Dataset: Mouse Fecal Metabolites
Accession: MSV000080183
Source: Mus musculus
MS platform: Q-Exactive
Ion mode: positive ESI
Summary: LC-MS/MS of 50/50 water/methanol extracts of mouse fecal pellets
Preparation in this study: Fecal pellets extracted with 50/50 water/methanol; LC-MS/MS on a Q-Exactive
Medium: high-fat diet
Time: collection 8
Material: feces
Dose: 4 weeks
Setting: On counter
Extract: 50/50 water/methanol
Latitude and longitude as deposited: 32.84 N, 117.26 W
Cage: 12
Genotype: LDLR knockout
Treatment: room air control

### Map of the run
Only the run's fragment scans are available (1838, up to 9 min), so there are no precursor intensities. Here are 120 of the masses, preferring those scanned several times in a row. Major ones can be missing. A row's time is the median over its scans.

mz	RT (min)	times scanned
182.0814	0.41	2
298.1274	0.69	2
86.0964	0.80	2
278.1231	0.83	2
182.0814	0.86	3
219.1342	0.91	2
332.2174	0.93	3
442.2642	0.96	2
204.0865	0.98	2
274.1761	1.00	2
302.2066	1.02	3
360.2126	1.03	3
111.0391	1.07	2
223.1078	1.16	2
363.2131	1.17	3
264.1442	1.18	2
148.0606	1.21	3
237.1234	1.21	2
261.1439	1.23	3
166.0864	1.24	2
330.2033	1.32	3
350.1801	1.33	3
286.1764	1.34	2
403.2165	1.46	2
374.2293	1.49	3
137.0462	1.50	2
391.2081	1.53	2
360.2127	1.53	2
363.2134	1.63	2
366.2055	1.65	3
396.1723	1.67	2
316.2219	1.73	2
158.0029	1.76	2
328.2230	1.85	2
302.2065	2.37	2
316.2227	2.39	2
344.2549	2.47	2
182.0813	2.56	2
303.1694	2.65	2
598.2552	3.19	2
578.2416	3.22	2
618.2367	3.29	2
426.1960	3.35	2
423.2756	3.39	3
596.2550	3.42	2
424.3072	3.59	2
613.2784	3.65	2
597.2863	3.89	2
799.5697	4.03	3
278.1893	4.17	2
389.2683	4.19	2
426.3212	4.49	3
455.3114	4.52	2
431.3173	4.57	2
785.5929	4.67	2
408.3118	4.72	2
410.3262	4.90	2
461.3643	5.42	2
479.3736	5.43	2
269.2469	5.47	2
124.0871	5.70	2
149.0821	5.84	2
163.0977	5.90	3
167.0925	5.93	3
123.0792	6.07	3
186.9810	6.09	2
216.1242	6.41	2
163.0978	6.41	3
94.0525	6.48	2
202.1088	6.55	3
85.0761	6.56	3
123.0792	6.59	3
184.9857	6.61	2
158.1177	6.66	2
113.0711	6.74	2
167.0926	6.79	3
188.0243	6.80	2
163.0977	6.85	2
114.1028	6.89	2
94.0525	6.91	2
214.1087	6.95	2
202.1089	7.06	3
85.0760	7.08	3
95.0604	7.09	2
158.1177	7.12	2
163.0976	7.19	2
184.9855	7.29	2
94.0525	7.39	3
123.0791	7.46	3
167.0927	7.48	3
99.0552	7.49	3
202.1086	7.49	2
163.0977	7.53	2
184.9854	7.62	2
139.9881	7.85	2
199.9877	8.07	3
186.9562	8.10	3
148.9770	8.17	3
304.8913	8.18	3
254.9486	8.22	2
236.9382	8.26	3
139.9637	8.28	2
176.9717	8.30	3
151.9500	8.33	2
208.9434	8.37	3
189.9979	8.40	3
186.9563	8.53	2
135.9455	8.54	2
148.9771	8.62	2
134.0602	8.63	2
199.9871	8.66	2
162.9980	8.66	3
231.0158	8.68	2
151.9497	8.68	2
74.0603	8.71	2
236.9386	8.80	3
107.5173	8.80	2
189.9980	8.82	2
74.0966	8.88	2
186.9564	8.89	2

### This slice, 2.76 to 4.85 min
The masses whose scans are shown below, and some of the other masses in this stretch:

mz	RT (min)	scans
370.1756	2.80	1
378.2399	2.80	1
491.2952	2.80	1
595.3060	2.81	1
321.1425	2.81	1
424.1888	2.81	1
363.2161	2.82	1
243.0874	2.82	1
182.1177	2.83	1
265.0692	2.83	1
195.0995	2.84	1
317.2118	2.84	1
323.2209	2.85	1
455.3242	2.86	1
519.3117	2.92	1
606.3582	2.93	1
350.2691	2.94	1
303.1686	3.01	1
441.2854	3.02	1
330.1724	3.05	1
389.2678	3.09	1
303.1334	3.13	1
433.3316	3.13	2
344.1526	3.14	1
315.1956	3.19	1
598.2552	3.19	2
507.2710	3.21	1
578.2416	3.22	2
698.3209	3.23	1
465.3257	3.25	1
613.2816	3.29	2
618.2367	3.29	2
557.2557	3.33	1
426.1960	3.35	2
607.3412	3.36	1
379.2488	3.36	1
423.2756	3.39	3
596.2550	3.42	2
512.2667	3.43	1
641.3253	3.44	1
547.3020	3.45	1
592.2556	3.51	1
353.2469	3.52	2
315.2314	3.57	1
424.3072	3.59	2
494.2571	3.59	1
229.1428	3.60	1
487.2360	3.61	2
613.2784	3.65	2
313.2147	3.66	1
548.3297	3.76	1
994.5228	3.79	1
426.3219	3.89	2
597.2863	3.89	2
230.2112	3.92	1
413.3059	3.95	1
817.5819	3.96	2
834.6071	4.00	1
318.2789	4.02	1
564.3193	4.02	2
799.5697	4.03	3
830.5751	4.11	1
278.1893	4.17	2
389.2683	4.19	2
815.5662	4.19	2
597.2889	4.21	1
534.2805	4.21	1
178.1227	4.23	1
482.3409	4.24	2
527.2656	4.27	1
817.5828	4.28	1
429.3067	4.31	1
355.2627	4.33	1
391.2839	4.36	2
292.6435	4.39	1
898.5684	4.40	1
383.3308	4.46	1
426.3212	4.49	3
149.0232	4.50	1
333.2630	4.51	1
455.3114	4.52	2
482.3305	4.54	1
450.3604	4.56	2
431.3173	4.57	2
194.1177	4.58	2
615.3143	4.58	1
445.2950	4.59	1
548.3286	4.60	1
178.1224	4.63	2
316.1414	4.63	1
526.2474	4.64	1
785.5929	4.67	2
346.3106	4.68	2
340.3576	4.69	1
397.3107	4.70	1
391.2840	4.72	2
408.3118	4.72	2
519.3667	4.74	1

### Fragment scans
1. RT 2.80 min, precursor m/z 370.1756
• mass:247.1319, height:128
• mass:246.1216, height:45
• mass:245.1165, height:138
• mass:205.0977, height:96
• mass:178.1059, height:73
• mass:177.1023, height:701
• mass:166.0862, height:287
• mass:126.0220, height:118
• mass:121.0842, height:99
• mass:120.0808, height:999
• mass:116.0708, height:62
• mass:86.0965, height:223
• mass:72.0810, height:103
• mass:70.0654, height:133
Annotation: [M+H]+ of C20H23N3O4; a weak lead is Gly-Phe-Phe, NCC(=O)NC(Cc1ccccc1)C(=O)NC(Cc1ccccc1)C(=O)O or something close to it. Likely class: Carboxylic acids and derivatives.
Peaks: 247.1319 = C15H19O3+; 245.1165 = C15H17O3+; 205.0977 = C11H13N2O2+; 177.1023 = C10H13N2O+; 166.0862 = C9H12NO2+; 120.0808 = C8H10N+; 116.0708 = C5H10NO2+; 86.0965 = C5H12N+; 72.0810 = C4H10N+; 70.0654 = C4H8N+

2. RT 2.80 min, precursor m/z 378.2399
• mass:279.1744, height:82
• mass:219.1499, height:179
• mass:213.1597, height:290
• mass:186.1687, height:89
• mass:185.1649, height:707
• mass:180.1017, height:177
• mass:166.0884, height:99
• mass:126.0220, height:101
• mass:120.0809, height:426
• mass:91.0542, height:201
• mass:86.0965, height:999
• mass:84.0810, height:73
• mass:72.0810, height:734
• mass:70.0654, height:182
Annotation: Ion C20H32N3O4+, likely [M+H]+ of C20H31N3O4; structure open. Likely class: Polypeptides.
Possible structures for C20H31N3O4 [M+H]+ (probability): Val-Leu-Phe, CC(C)CC(NC(=O)C(N)C(C)C)C(=O)NC(Cc1ccccc1)C(=O)O 0.19; Val-Ile-Phe, CCC(C)C(NC(=O)C(N)C(C)C)C(=O)NC(Cc1ccccc1)C(=O)O 0.08; not listed 0.73
Peaks: 219.1499 = C13H19N2O+; 213.1597 = C11H21N2O2+; 185.1649 = C10H21N2O+; 180.1017 = C10H14NO2+; 120.0809 = C8H10N+; 91.0542 = C7H7+; 86.0965 = C5H12N+; 84.0810 = C5H10N+; 72.0810 = C4H10N+; 70.0654 = C4H8N+

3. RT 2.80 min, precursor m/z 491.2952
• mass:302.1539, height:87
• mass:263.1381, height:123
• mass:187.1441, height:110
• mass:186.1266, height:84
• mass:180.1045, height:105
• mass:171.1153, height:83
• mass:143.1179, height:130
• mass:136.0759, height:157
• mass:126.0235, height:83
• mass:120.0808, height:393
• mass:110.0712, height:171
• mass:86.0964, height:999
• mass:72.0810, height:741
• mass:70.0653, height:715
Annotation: Small ions: 120.0808 C8H10N+, 86.0964 C5H12N+, 72.0810 C4H10N+, 70.0653 C4H8N+. Often a marker: 120.0808 (phenylalanine immonium), 86.0964 (leucine or isoleucine immonium), 70.0653 (proline immonium); isomers are possible.

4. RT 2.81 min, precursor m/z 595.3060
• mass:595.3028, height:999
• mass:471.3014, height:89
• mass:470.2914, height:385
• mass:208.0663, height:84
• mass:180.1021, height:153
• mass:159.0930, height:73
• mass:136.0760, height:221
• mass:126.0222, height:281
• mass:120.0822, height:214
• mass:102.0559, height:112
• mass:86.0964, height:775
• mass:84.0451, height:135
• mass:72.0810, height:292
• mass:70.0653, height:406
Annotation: Small ions: 102.0559 C4H8NO2+, 86.0964 C5H12N+, 84.0451 C4H6NO+, 72.0810 C4H10N+, 70.0653 C4H8N+. Often a marker: 86.0964 (leucine or isoleucine immonium), 84.0451 (glutamate or glutamine fragment), 70.0653 (proline immonium); isomers are possible.

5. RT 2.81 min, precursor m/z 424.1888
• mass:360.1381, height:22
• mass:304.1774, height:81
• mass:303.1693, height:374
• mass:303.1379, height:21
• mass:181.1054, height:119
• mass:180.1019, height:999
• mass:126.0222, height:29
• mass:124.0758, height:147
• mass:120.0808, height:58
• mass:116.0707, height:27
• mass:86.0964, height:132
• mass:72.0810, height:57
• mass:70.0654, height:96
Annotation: Small ions: 120.0808 C8H10N+, 86.0964 C5H12N+, 72.0810 C4H10N+, 70.0654 C4H8N+. Ranked ion formulas (unconfirmed): C20H30N3O5S+, score 0.09.

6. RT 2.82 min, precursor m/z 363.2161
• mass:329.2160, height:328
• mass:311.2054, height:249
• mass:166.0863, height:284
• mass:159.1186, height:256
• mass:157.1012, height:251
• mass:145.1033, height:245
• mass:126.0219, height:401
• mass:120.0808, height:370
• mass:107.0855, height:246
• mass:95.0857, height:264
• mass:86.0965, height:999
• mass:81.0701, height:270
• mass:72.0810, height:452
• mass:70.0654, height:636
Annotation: Small ions: 157.1012 C12H13+, 120.0808 C8H10N+, 107.0855 C8H11+, 95.0857 C7H11+, 86.0965 C5H12N+, 81.0701 C6H9+, 72.0810 C4H10N+, 70.0654 C4H8N+. Often a marker: 120.0808 (phenylalanine immonium), 86.0965 (leucine or isoleucine immonium), 70.0654 (proline immonium); isomers are possible.

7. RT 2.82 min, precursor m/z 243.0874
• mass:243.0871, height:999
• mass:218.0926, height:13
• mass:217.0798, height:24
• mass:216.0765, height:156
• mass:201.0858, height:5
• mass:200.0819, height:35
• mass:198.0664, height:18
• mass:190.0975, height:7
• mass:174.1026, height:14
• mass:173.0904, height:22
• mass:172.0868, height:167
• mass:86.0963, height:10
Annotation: lumichrome, C12H10N4O2, [M+H]+, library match (level 2). SMILES Cc1cc2nc3[nH]c(=O)[nH]c(=O)c3nc2cc1C. (Pteridines and derivatives).
Peaks: 243.0871 = precursor; 216.0765 = C11H10N3O2+ (HCN lost); 200.0819 = C11H10N3O+ (HNCO lost); 198.0664 = C11H8N3O+ (CH3NO lost); 172.0868 = C10H10N3+ (C2HNO2 lost)

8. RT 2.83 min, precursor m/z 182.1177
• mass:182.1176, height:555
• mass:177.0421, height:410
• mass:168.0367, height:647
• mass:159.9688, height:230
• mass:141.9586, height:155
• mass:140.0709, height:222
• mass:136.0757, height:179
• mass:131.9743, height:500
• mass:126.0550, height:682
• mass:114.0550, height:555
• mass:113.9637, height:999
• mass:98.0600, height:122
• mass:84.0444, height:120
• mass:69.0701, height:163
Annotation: Tentative composition C10H16NO2+. This scan alone may not settle the call. Some main peaks are unassigned, so the spectrum may be mixed.

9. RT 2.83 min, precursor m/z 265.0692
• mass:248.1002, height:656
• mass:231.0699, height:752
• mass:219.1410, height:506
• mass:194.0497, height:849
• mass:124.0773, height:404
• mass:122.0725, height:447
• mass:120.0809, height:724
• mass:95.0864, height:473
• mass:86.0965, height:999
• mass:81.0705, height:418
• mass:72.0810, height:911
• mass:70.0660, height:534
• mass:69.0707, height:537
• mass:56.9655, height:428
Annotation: Elutes with scan 7, and the two masses fit one molecule, C12H10N4O2, as [M+H]+ there and [M+Na]+ here. Without that clue: Small ions: 95.0864 C7H11+, 86.0965 C5H12N+, 81.0705 C6H9+, 72.0810 C4H10N+, 70.0660 C4H8N+, 69.0707 C5H9+. Often a marker: 86.0965 (leucine or isoleucine immonium), 70.0660 (proline immonium); isomers are possible.

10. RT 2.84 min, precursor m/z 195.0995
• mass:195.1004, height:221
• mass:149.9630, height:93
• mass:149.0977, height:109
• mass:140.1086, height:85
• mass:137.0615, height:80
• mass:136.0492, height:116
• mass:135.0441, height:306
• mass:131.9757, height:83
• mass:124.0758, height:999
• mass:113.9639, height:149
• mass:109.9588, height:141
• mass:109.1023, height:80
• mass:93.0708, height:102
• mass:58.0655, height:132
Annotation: Ion C11H15O3+, likely [M+H]+ of C11H14O3; structure open. Some main peaks are unassigned, so the spectrum may be mixed.

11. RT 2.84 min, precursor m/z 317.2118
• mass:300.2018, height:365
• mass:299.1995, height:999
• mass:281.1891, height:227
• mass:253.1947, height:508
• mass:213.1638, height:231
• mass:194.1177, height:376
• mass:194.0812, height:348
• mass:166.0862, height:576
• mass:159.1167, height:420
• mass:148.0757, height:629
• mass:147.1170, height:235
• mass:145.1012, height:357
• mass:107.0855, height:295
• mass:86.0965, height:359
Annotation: Mass differences fit CH2O2 + H2O to 253.1947. Small ions: 159.1167 C12H15+, 147.1170 C11H15+, 145.1012 C11H13+, 107.0855 C8H11+, 86.0965 C5H12N+. Often a marker: 86.0965 (leucine or isoleucine immonium); isomers are possible.

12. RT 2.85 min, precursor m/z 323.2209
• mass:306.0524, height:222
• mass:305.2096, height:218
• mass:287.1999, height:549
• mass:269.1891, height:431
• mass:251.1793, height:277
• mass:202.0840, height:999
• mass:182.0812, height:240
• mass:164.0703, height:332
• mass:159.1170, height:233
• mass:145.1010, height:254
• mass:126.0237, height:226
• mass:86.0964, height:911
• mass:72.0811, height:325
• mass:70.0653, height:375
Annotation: Mass differences fit H2O to 305.2096, 2 H2O to 287.1999, 3 H2O to 269.1891. Small ions: 159.1170 C12H15+, 145.1010 C11H13+, 86.0964 C5H12N+, 72.0811 C4H10N+, 70.0653 C4H8N+. Often a marker: 86.0964 (leucine or isoleucine immonium), 70.0653 (proline immonium); isomers are possible.

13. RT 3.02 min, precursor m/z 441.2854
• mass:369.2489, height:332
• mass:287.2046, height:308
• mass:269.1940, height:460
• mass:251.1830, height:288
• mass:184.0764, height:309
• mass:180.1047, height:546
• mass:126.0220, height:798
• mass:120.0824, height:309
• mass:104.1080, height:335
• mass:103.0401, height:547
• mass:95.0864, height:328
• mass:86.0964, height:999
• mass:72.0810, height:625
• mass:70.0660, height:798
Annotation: Small ions: 104.1080 C5H14NO+, 95.0864 C7H11+, 86.0964 C5H12N+, 72.0810 C4H10N+, 70.0660 C4H8N+. Often a marker: 104.1080 (choline), 86.0964 (leucine or isoleucine immonium), 70.0660 (proline immonium); isomers are possible.

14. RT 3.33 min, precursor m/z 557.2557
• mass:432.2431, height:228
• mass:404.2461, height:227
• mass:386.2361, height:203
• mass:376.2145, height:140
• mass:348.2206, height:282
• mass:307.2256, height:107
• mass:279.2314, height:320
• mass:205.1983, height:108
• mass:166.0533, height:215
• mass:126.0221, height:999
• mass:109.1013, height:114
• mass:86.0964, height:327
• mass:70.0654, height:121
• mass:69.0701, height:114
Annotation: Tentative composition C22H41N2O14+. This spectrum alone may not be enough to confirm it.
Peaks: 432.2431 = C17H38NO11+; 386.2361 = C16H36NO9+; 307.2256 = C19H31O3+; 279.2314 = C18H31O2+; 166.0533 = C11H6N2+•; 109.1013 = C8H13+; 86.0964 = C5H12N+; 70.0654 = C4H8N+; 69.0701 = C5H9+

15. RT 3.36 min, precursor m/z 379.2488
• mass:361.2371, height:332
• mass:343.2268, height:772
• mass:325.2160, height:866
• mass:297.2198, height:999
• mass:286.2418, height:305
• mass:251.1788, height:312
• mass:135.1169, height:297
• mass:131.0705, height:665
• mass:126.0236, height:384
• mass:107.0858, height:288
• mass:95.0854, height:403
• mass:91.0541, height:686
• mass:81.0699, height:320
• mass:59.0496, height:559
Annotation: Mass differences fit H2O to 361.2371, 2 H2O to 343.2268, 3 H2O to 325.2160. Small ions: 135.1169 C10H15+, 107.0858 C8H11+, 95.0854 C7H11+, 91.0541 C7H7+, 81.0699 C6H9+, 59.0496 C3H7O+. Often a marker: 91.0541 (benzyl or tropylium); isomers are possible.

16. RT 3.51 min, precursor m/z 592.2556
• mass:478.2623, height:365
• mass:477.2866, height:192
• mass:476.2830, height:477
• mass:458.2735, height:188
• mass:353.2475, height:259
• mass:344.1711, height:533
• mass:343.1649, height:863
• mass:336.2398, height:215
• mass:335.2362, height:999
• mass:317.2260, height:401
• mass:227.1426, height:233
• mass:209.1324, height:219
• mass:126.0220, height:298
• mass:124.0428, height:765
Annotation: Ranked ion formulas (unconfirmed): C28H43NNaO9S+, score 0.12.

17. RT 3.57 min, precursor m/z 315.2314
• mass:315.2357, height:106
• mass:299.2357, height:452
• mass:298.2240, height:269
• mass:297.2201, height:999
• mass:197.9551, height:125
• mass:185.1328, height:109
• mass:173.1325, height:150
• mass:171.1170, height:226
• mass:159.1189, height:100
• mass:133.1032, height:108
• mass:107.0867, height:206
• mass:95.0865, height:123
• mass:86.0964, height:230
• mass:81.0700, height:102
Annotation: Mass differences fit H2O to 297.2201. Small ions: 173.1325 C13H17+, 171.1170 C13H15+, 95.0865 C7H11+, 86.0964 C5H12N+, 81.0700 C6H9+. Often a marker: 86.0964 (leucine or isoleucine immonium); isomers are possible.

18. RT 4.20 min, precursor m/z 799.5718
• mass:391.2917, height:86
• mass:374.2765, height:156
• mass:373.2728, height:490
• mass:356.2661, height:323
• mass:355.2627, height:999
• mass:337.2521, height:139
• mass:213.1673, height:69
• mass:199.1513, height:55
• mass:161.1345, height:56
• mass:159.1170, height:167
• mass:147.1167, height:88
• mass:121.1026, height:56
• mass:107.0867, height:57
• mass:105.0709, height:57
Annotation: Ion formula C48H79O9+; adduct and structure open. Another ion of the same compound would help confirm this.
Peaks: 373.2728 = C24H37O3+; 355.2627 = C24H35O2+; 337.2521 = C24H33O+; 159.1170 = C12H15+; 147.1167 = C11H15+; 105.0709 = C8H9+

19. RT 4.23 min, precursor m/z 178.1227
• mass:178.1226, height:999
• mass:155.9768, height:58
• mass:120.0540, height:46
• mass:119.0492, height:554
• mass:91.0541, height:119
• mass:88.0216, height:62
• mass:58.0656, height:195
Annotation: Ion formula C11H16NO+; adduct and structure open.
Possible structures for C11H16NO [M]+ (probability): (3-formylphenyl)methyl-trimethylazanium, C[N+](C)(C)Cc1cccc(C=O)c1 0.28; (2-formylphenyl)methyl-trimethylazanium, C[N+](C)(C)Cc1ccccc1C=O 0.27; trimethyl(phenacyl)azanium, C[N+](C)(C)CC(=O)c1ccccc1 0.16; (4-formylphenyl)methyl-trimethylazanium, C[N+](C)(C)Cc1ccc(C=O)cc1 0.04; not listed 0.25
Peaks: 178.1226 = precursor; 119.0492 = C8H7O+ (C3H9N lost); 91.0541 = C7H7+ (C4H9NO lost); 58.0656 = C3H8N+

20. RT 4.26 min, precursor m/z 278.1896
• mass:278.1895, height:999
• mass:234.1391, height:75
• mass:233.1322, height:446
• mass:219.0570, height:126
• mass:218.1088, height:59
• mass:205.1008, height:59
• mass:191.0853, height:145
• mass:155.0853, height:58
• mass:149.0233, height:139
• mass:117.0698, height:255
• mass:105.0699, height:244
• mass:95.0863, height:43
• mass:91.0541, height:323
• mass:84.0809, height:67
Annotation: Ion formula C20H24N+; adduct and structure open. Likely class: Dibenzocycloheptenes.
Peaks: 278.1895 = precursor; 234.1391 = C18H18+•; 233.1322 = C18H17+ (C2H7N lost); 218.1088 = C17H14+•; 205.1008 = C16H13+ (C4H11N lost); 191.0853 = C15H11+ (C5H13N lost); 155.0853 = C12H11+; 117.0698 = C9H9+; 105.0699 = C8H9+; 95.0863 = C7H11+; 91.0541 = C7H7+; 84.0809 = C5H10N+

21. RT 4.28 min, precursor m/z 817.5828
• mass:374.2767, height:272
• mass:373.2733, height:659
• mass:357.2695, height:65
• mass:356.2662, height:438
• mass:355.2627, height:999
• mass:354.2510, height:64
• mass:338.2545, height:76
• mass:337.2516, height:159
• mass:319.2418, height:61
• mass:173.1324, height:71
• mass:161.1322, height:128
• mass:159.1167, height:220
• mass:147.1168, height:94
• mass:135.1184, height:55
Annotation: Ion formula C48H81O10+; adduct and structure open. Likely class: Steroids and steroid derivatives.
Peaks: 373.2733 = C24H37O3+; 355.2627 = C24H35O2+; 337.2516 = C24H33O+; 319.2418 = C24H31+; 173.1324 = C13H17+; 161.1322 = C12H17+; 159.1167 = C12H15+; 147.1168 = C11H15+

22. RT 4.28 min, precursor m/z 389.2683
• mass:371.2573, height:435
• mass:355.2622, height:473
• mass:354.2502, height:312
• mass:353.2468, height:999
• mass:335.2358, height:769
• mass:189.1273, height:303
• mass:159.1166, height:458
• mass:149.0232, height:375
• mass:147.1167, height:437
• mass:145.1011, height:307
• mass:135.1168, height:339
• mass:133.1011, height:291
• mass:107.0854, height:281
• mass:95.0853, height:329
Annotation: Ion formula C24H37O4+; adduct and structure open. Likely class: Steroids and steroid derivatives.
Peaks: 371.2573 = C24H35O3+ (H2O lost); 353.2468 = C24H33O2+ (2 H2O lost); 335.2358 = C24H31O+ (3 H2O lost); 189.1273 = C13H17O+; 159.1166 = C12H15+; 149.0232 = C8H5O3+; 147.1167 = C11H15+; 145.1011 = C11H13+; 135.1168 = C10H15+; 133.1011 = C10H13+; 107.0854 = C8H11+; 95.0853 = C7H11+

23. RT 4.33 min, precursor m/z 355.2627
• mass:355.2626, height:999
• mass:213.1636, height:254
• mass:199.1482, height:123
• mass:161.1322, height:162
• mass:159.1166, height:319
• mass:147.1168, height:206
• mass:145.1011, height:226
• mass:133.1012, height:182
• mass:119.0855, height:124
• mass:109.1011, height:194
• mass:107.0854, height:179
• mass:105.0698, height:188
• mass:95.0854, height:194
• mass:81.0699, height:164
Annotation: Ion formula C24H35O2+; adduct and structure open. Likely class: Steroids and steroid derivatives. Possibly formed in the source.
Peaks: 355.2626 = precursor; 213.1636 = C16H21+; 199.1482 = C15H19+; 161.1322 = C12H17+; 159.1166 = C12H15+; 147.1168 = C11H15+; 145.1011 = C11H13+; 133.1012 = C10H13+; 119.0855 = C9H11+; 109.1011 = C8H13+; 107.0854 = C8H11+; 105.0698 = C8H9+; 95.0854 = C7H11+; 81.0699 = C6H9+

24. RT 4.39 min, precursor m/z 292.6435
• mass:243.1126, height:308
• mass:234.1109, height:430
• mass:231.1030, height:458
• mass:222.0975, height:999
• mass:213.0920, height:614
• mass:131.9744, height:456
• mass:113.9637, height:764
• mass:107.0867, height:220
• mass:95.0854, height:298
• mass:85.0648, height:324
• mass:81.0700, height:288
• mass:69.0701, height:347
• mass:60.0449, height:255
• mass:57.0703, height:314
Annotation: Small ions: 81.0700 C6H9+, 69.0701 C5H9+, 60.0449 C2H6NO+, 57.0703 C4H9+.

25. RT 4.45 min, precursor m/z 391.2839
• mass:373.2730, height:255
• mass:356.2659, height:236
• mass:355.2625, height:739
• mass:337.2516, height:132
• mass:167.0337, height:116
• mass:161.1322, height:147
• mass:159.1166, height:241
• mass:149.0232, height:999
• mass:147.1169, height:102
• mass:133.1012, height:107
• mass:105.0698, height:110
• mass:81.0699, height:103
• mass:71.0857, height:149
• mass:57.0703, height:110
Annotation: Ion formula C24H39O4+; adduct and structure open. Likely class: Steroids and steroid derivatives.
Peaks: 373.2730 = C24H37O3+ (H2O lost); 355.2625 = C24H35O2+ (2 H2O lost); 337.2516 = C24H33O+ (3 H2O lost); 167.0337 = C8H7O4+; 161.1322 = C12H17+; 159.1166 = C12H15+; 149.0232 = C8H5O3+; 147.1169 = C11H15+; 133.1012 = C10H13+; 105.0698 = C8H9+; 81.0699 = C6H9+; 71.0857 = C5H11+; 57.0703 = C4H9+

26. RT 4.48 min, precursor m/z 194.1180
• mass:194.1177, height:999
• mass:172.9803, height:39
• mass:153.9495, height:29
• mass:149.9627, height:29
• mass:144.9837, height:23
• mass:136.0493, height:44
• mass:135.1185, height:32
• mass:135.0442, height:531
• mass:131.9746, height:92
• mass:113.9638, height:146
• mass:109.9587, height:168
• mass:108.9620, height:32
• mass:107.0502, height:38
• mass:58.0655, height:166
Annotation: Ion formula C11H16NO2+; adduct and structure open.
Possible structures for C11H16NO2 [M]+ (probability): (4-carboxyphenyl)methyl-trimethylazanium, C[N+](C)(C)Cc1ccc(C(=O)O)cc1 0.22; (3-carboxyphenyl)methyl-trimethylazanium, C[N+](C)(C)Cc1cccc(C(=O)O)c1 0.06; not listed 0.72
Peaks: 194.1177 = precursor; 135.0442 = C8H7O2+ (C3H9N lost); 107.0502 = C7H7O+ (C4H9NO lost); 58.0655 = C3H8N+

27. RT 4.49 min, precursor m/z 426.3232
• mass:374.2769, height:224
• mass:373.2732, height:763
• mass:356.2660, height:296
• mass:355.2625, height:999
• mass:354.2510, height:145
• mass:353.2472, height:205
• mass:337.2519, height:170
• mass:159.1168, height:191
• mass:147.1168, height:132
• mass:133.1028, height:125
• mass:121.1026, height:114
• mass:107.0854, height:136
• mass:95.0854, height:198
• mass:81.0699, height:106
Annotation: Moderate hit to cholic acid, CC(CCC(=O)O)C1CCC2C3C(O)CC4CC(O)CCC4(C)C3CC(O)C12C; C24H40O5 as [M+NH4]+. The formula is firmer than the structure. (Steroids and steroid derivatives).
Peaks: 373.2732 = C24H37O3+ (2 H2O + NH3 lost); 355.2625 = C24H35O2+; 337.2519 = C24H33O+; 159.1168 = C12H15+; 147.1168 = C11H15+; 107.0854 = C8H11+; 95.0854 = C7H11+; 81.0699 = C6H9+

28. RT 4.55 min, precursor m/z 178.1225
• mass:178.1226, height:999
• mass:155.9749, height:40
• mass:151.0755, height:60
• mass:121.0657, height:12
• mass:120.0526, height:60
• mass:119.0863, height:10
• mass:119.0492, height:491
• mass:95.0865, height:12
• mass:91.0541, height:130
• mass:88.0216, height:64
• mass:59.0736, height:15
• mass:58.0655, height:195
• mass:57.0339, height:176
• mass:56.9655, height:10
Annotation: Ion formula C11H16NO+; adduct and structure open.
Possible structures for C11H16NO [M]+ (probability): (3-formylphenyl)methyl-trimethylazanium, C[N+](C)(C)Cc1cccc(C=O)c1 0.28; (2-formylphenyl)methyl-trimethylazanium, C[N+](C)(C)Cc1ccccc1C=O 0.27; trimethyl(phenacyl)azanium, C[N+](C)(C)CC(=O)c1ccccc1 0.16; (4-formylphenyl)methyl-trimethylazanium, C[N+](C)(C)Cc1ccc(C=O)cc1 0.04; not listed 0.25
Peaks: 178.1226 = precursor; 119.0492 = C8H7O+ (C3H9N lost); 91.0541 = C7H7+ (C4H9NO lost); 58.0655 = C3H8N+; 57.0339 = C3H5O+

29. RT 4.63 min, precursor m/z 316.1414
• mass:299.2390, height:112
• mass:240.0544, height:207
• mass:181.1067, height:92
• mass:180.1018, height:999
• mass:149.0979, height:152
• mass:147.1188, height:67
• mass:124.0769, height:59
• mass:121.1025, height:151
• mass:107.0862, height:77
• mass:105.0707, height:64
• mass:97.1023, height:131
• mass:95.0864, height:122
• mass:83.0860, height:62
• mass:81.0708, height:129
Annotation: Small ions: 107.0862 C8H11+, 105.0707 C8H9+, 97.1023 C7H13+, 95.0864 C7H11+, 83.0860 C6H11+, 81.0708 C6H9+.

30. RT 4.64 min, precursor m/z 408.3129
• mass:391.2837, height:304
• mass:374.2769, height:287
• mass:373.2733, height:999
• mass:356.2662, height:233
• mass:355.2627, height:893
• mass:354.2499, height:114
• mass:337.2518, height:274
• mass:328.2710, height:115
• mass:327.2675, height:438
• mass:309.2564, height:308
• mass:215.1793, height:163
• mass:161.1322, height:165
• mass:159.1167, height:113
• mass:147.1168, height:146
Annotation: Formula C24H38O4, ion [M+NH4]+. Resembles 12-Ketolithocholic acid (CC(CCC(=O)O)C1CCC2C3CCC4CC(O)CCC4(C)C3CC(=O)C12C) but not peak for peak; possibly an isomer. Belongs to Lipids and lipid-like molecules / Steroids and steroid derivatives.
Peaks: 391.2837 = C24H39O4+ (NH3 lost); 373.2733 = C24H37O3+ (H2O + NH3 lost); 355.2627 = C24H35O2+ (2 H2O + NH3 lost); 337.2518 = C24H33O+; 309.2564 = C23H33+; 215.1793 = C16H23+; 161.1322 = C12H17+; 159.1167 = C12H15+; 147.1168 = C11H15+

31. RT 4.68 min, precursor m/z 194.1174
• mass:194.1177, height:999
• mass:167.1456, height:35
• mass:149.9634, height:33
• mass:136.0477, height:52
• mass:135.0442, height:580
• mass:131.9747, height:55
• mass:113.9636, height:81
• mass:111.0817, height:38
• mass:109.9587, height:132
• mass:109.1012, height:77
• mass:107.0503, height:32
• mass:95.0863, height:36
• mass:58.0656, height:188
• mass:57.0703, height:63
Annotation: Ion formula C11H16NO2+; adduct and structure open.
Possible structures for C11H16NO2 [M]+ (probability): (4-carboxyphenyl)methyl-trimethylazanium, C[N+](C)(C)Cc1ccc(C(=O)O)cc1 0.22; (3-carboxyphenyl)methyl-trimethylazanium, C[N+](C)(C)Cc1cccc(C(=O)O)c1 0.06; not listed 0.72
Peaks: 194.1177 = precursor; 135.0442 = C8H7O2+ (C3H9N lost); 109.1012 = C8H13+ (C3H3NO2 lost); 95.0863 = C7H11+ (C4H5NO2 lost); 58.0656 = C3H8N+; 57.0703 = C4H9+

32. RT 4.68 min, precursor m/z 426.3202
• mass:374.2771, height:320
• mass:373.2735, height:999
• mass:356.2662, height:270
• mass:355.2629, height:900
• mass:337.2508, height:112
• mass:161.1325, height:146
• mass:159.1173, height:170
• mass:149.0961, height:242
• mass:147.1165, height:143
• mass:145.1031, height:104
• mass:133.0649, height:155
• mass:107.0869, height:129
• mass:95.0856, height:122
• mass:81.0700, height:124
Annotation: [M+NH4]+ of C24H40O5: cholic acid, CC(CCC(=O)O)C1CCC2C3C(O)CC4CC(O)CCC4(C)C3CC(O)C12C, or an isomer much like it. Likely class: Steroids and steroid derivatives.
Possible structures for C24H40O5 [M+NH4]+ (probability): cholic acid, CC(CCC(=O)O)C1CCC2C3C(O)CC4CC(O)CCC4(C)C3CC(O)C12C 0.44; Muricholic acid, CC(CCC(=O)O)C1CCC2C3C(O)C(O)C4CC(O)CCC4(C)C3CCC12C 0.10; CC(CCC(=O)O)C1C(O)CC2C3C(O)CC4CCCCC4(C)C3CC(O)C21C 0.07; CC(CCC(=O)O)C1CC(O)C2C3CCC4CC(O)CCC4(C)C3C(O)CC12C 0.05; 1,3,12-Trihydroxycholan-24-oic acid, CC(CCC(=O)O)C1CCC2C3CCC4CC(O)CC(O)C4(C)C3CC(O)C12C 0.04; not listed 0.30
Peaks: 373.2735 = C24H37O3+ (2 H2O + NH3 lost); 355.2629 = C24H35O2+; 337.2508 = C24H33O+; 161.1325 = C12H17+; 159.1173 = C12H15+; 149.0961 = C10H13O+; 147.1165 = C11H15+; 133.0649 = C9H9O+; 95.0856 = C7H11+; 81.0700 = C6H9+

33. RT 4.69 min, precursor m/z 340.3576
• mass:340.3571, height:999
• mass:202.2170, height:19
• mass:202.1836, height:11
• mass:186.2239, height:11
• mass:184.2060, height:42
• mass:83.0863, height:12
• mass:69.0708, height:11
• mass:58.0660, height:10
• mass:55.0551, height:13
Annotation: Ion formula C22H46NO+; adduct and structure open.
Peaks: 340.3571 = precursor; 202.2170 = C12H28NO+; 184.2060 = C12H26N+; 83.0863 = C6H11+; 69.0708 = C5H9+; 58.0660 = C3H8N+; 55.0551 = C4H7+

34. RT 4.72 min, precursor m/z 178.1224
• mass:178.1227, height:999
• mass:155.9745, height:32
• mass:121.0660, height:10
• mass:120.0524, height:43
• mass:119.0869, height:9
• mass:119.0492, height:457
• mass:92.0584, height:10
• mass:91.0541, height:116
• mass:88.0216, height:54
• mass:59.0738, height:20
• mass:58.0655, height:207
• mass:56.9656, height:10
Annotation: Ion formula C11H16NO+; adduct and structure open. Likely class: Benzene and substituted derivatives.
Possible structures for C11H16NO [M]+ (probability): (3-formylphenyl)methyl-trimethylazanium, C[N+](C)(C)Cc1cccc(C=O)c1 0.29; (2-formylphenyl)methyl-trimethylazanium, C[N+](C)(C)Cc1ccccc1C=O 0.27; trimethyl(phenacyl)azanium, C[N+](C)(C)CC(=O)c1ccccc1 0.16; (4-formylphenyl)methyl-trimethylazanium, C[N+](C)(C)Cc1ccc(C=O)cc1 0.04; not listed 0.24
Peaks: 178.1227 = precursor; 119.0492 = C8H7O+ (C3H9N lost); 91.0541 = C7H7+ (C4H9NO lost); 58.0655 = C3H8N+

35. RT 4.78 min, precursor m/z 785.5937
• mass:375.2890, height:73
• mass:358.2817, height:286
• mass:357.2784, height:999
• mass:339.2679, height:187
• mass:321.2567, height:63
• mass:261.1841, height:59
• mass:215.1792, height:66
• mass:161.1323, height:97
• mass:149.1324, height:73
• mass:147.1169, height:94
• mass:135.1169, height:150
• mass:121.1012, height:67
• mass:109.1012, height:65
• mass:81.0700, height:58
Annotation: Ion formula C48H81O8+; adduct and structure open. Likely class: Steroids and steroid derivatives.
Peaks: 375.2890 = C24H39O3+; 357.2784 = C24H37O2+; 339.2679 = C24H35O+; 321.2567 = C24H33+; 261.1841 = C17H25O2+; 215.1792 = C16H23+; 161.1323 = C12H17+; 149.1324 = C11H17+; 147.1169 = C11H15+; 135.1169 = C10H15+; 121.1012 = C9H13+; 109.1012 = C8H13+; 81.0700 = C6H9+

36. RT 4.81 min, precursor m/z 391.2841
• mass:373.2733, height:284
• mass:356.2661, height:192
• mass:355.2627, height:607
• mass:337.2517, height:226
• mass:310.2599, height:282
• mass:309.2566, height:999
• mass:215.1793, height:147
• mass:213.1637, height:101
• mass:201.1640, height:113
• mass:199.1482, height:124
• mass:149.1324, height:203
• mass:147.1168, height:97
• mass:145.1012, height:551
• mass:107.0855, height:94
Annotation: [M+H]+, C24H38O4, CC(CCC(=O)O)C1CCC2C3CCC4CC(O)CCC4(C)C3CC(=O)C12C, 12-Ketolithocholic acid [level 2]. Belongs to Steroids and steroid derivatives.
Peaks: 373.2733 = C24H37O3+ (H2O lost); 355.2627 = C24H35O2+ (2 H2O lost); 337.2517 = C24H33O+ (3 H2O lost); 309.2566 = C23H33+; 215.1793 = C16H23+; 213.1637 = C16H21+; 201.1640 = C15H21+; 199.1482 = C15H19+; 149.1324 = C11H17+; 147.1168 = C11H15+; 145.1012 = C11H13+; 107.0855 = C8H11+

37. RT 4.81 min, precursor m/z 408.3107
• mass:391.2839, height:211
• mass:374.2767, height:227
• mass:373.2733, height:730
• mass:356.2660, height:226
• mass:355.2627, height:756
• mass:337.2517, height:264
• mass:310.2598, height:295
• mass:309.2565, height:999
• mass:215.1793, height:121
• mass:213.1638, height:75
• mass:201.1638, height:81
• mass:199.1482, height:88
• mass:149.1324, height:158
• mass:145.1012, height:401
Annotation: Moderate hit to 12-Ketolithocholic acid, CC(CCC(=O)O)C1CCC2C3CCC4CC(O)CCC4(C)C3CC(=O)C12C; C24H38O4 as [M+NH4]+. The formula is firmer than the structure. Class: Lipids and lipid-like molecules / Steroids and steroid derivatives.
Peaks: 391.2839 = C24H39O4+ (NH3 lost); 373.2733 = C24H37O3+ (H2O + NH3 lost); 355.2627 = C24H35O2+ (2 H2O + NH3 lost); 337.2517 = C24H33O+; 309.2565 = C23H33+; 215.1793 = C16H23+; 213.1638 = C16H21+; 201.1638 = C15H21+; 199.1482 = C15H19+; 149.1324 = C11H17+; 145.1012 = C11H13+

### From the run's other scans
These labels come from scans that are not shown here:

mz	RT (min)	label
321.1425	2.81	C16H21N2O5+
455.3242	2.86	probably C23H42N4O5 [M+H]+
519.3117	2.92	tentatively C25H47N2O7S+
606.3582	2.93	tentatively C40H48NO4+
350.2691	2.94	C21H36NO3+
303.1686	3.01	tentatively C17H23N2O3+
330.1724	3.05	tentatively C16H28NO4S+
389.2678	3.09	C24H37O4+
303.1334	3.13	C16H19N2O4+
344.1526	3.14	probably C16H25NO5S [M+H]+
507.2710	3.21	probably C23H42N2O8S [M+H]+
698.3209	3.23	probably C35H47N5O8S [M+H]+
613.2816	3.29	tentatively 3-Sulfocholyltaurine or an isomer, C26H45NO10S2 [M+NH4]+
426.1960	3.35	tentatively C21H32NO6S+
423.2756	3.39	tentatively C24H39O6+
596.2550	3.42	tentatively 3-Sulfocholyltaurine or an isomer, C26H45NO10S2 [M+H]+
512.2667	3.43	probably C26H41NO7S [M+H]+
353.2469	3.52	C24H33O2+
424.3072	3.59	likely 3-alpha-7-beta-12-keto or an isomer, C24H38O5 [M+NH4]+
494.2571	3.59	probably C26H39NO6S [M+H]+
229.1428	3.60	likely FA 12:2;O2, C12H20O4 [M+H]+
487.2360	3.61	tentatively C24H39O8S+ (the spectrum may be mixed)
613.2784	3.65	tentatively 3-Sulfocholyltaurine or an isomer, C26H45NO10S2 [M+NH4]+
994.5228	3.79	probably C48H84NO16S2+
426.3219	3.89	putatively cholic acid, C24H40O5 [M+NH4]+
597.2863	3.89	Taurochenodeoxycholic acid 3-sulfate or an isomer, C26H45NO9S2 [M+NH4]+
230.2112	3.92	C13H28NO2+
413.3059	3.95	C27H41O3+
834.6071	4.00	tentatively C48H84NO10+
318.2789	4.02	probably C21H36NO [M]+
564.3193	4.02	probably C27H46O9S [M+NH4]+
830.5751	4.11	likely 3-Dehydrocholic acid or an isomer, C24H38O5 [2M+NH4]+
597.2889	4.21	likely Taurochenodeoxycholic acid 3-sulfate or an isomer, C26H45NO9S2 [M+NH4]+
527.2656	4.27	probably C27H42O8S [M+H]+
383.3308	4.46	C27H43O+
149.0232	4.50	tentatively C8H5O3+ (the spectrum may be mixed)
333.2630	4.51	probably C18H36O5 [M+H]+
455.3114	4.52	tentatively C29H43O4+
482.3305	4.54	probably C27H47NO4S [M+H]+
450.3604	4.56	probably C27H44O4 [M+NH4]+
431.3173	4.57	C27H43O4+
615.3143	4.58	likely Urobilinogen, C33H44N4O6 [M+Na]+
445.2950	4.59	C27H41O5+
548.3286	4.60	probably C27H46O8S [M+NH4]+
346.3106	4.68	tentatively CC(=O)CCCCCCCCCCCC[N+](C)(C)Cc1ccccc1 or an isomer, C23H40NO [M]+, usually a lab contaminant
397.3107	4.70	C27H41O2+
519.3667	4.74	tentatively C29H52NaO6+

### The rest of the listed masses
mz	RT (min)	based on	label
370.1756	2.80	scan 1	tentatively Gly-Phe-Phe or an isomer, C20H23N3O4 [M+H]+
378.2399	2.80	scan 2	probably C20H31N3O4 [M+H]+
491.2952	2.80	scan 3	unknown
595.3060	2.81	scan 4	unknown
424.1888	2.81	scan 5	unknown
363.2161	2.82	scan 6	unknown
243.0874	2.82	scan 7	putatively lumichrome, C12H10N4O2 [M+H]+
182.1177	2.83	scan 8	tentatively C10H16NO2+ (the spectrum may be mixed)
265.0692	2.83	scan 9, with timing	probably [M+Na]+ of the molecule that gives 243.0874 (putatively lumichrome)
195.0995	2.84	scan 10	probably C11H14O3 [M+H]+ (the spectrum may be mixed)
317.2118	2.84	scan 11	unknown
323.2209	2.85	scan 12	unknown
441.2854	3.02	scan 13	unknown
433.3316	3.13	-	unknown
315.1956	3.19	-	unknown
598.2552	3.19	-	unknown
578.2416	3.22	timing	probably [M+H-H2O]+ of the molecule that gives 613.2816 (tentatively 3-Sulfocholyltaurine or an isomer)
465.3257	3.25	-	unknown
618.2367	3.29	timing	probably [M+Na]+ of the molecule that gives 613.2816 (tentatively 3-Sulfocholyltaurine or an isomer)
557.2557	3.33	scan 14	tentatively C22H41N2O14+
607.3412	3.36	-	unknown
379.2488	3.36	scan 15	unknown
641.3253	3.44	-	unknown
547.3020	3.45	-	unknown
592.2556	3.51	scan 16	unknown
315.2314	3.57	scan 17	unknown
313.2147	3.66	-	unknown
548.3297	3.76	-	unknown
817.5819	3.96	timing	probably [2M+H]+ of the molecule that gives 426.3219 (putatively cholic acid)
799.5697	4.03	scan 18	probably C48H79O9+
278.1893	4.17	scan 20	C20H24N+
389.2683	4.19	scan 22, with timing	probably [M+H-H2O]+ of the molecule that gives 830.5751 (likely 3-Dehydrocholic acid or an isomer)
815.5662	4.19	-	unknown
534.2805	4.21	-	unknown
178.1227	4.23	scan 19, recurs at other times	C11H16NO+ (perhaps background, or a peak's tail)
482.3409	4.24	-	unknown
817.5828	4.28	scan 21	C48H81O10+
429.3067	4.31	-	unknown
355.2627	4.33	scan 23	C24H35O2+
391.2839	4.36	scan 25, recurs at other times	C24H39O4+ (perhaps background, or a peak's tail)
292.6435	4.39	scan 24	unknown
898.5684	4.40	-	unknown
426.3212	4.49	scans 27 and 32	cholic acid or an isomer, C24H40O5 [M+NH4]+
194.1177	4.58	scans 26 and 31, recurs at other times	C11H16NO2+ (perhaps background, or a peak's tail)
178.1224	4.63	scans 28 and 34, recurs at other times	C11H16NO+ (perhaps background, or a peak's tail)
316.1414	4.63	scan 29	unknown
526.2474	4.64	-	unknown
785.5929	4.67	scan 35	C48H81O8+
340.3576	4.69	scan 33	C22H46NO+
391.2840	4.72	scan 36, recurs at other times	putatively 12-Ketolithocholic acid, C24H38O4 [M+H]+ (perhaps background, or a peak's tail)
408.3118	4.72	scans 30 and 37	tentatively 12-Ketolithocholic acid or an isomer, C24H38O4 [M+NH4]+

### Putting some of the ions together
- At 2.82 min, 2 masses probably come from one molecule, putatively lumichrome (C12H10N4O2): 243.0874 [M+H]+ and 265.0692 [M+Na]+.
- At 3.29 min, 3 masses probably come from one molecule, tentatively 3-Sulfocholyltaurine or an isomer (C26H45NO10S2): 613.2816 [M+NH4]+, 618.2367 [M+Na]+ and 578.2416 [M+H-H2O]+.
- At 3.89 min, 2 masses probably come from one molecule, putatively cholic acid (C24H40O5): 426.3219 [M+NH4]+ and 817.5819 [2M+H]+.
- At 4.11 min, 2 masses probably come from one molecule, likely 3-Dehydrocholic acid or an isomer (C24H38O5): 830.5751 [2M+NH4]+ and 389.2683 [M+H-H2O]+.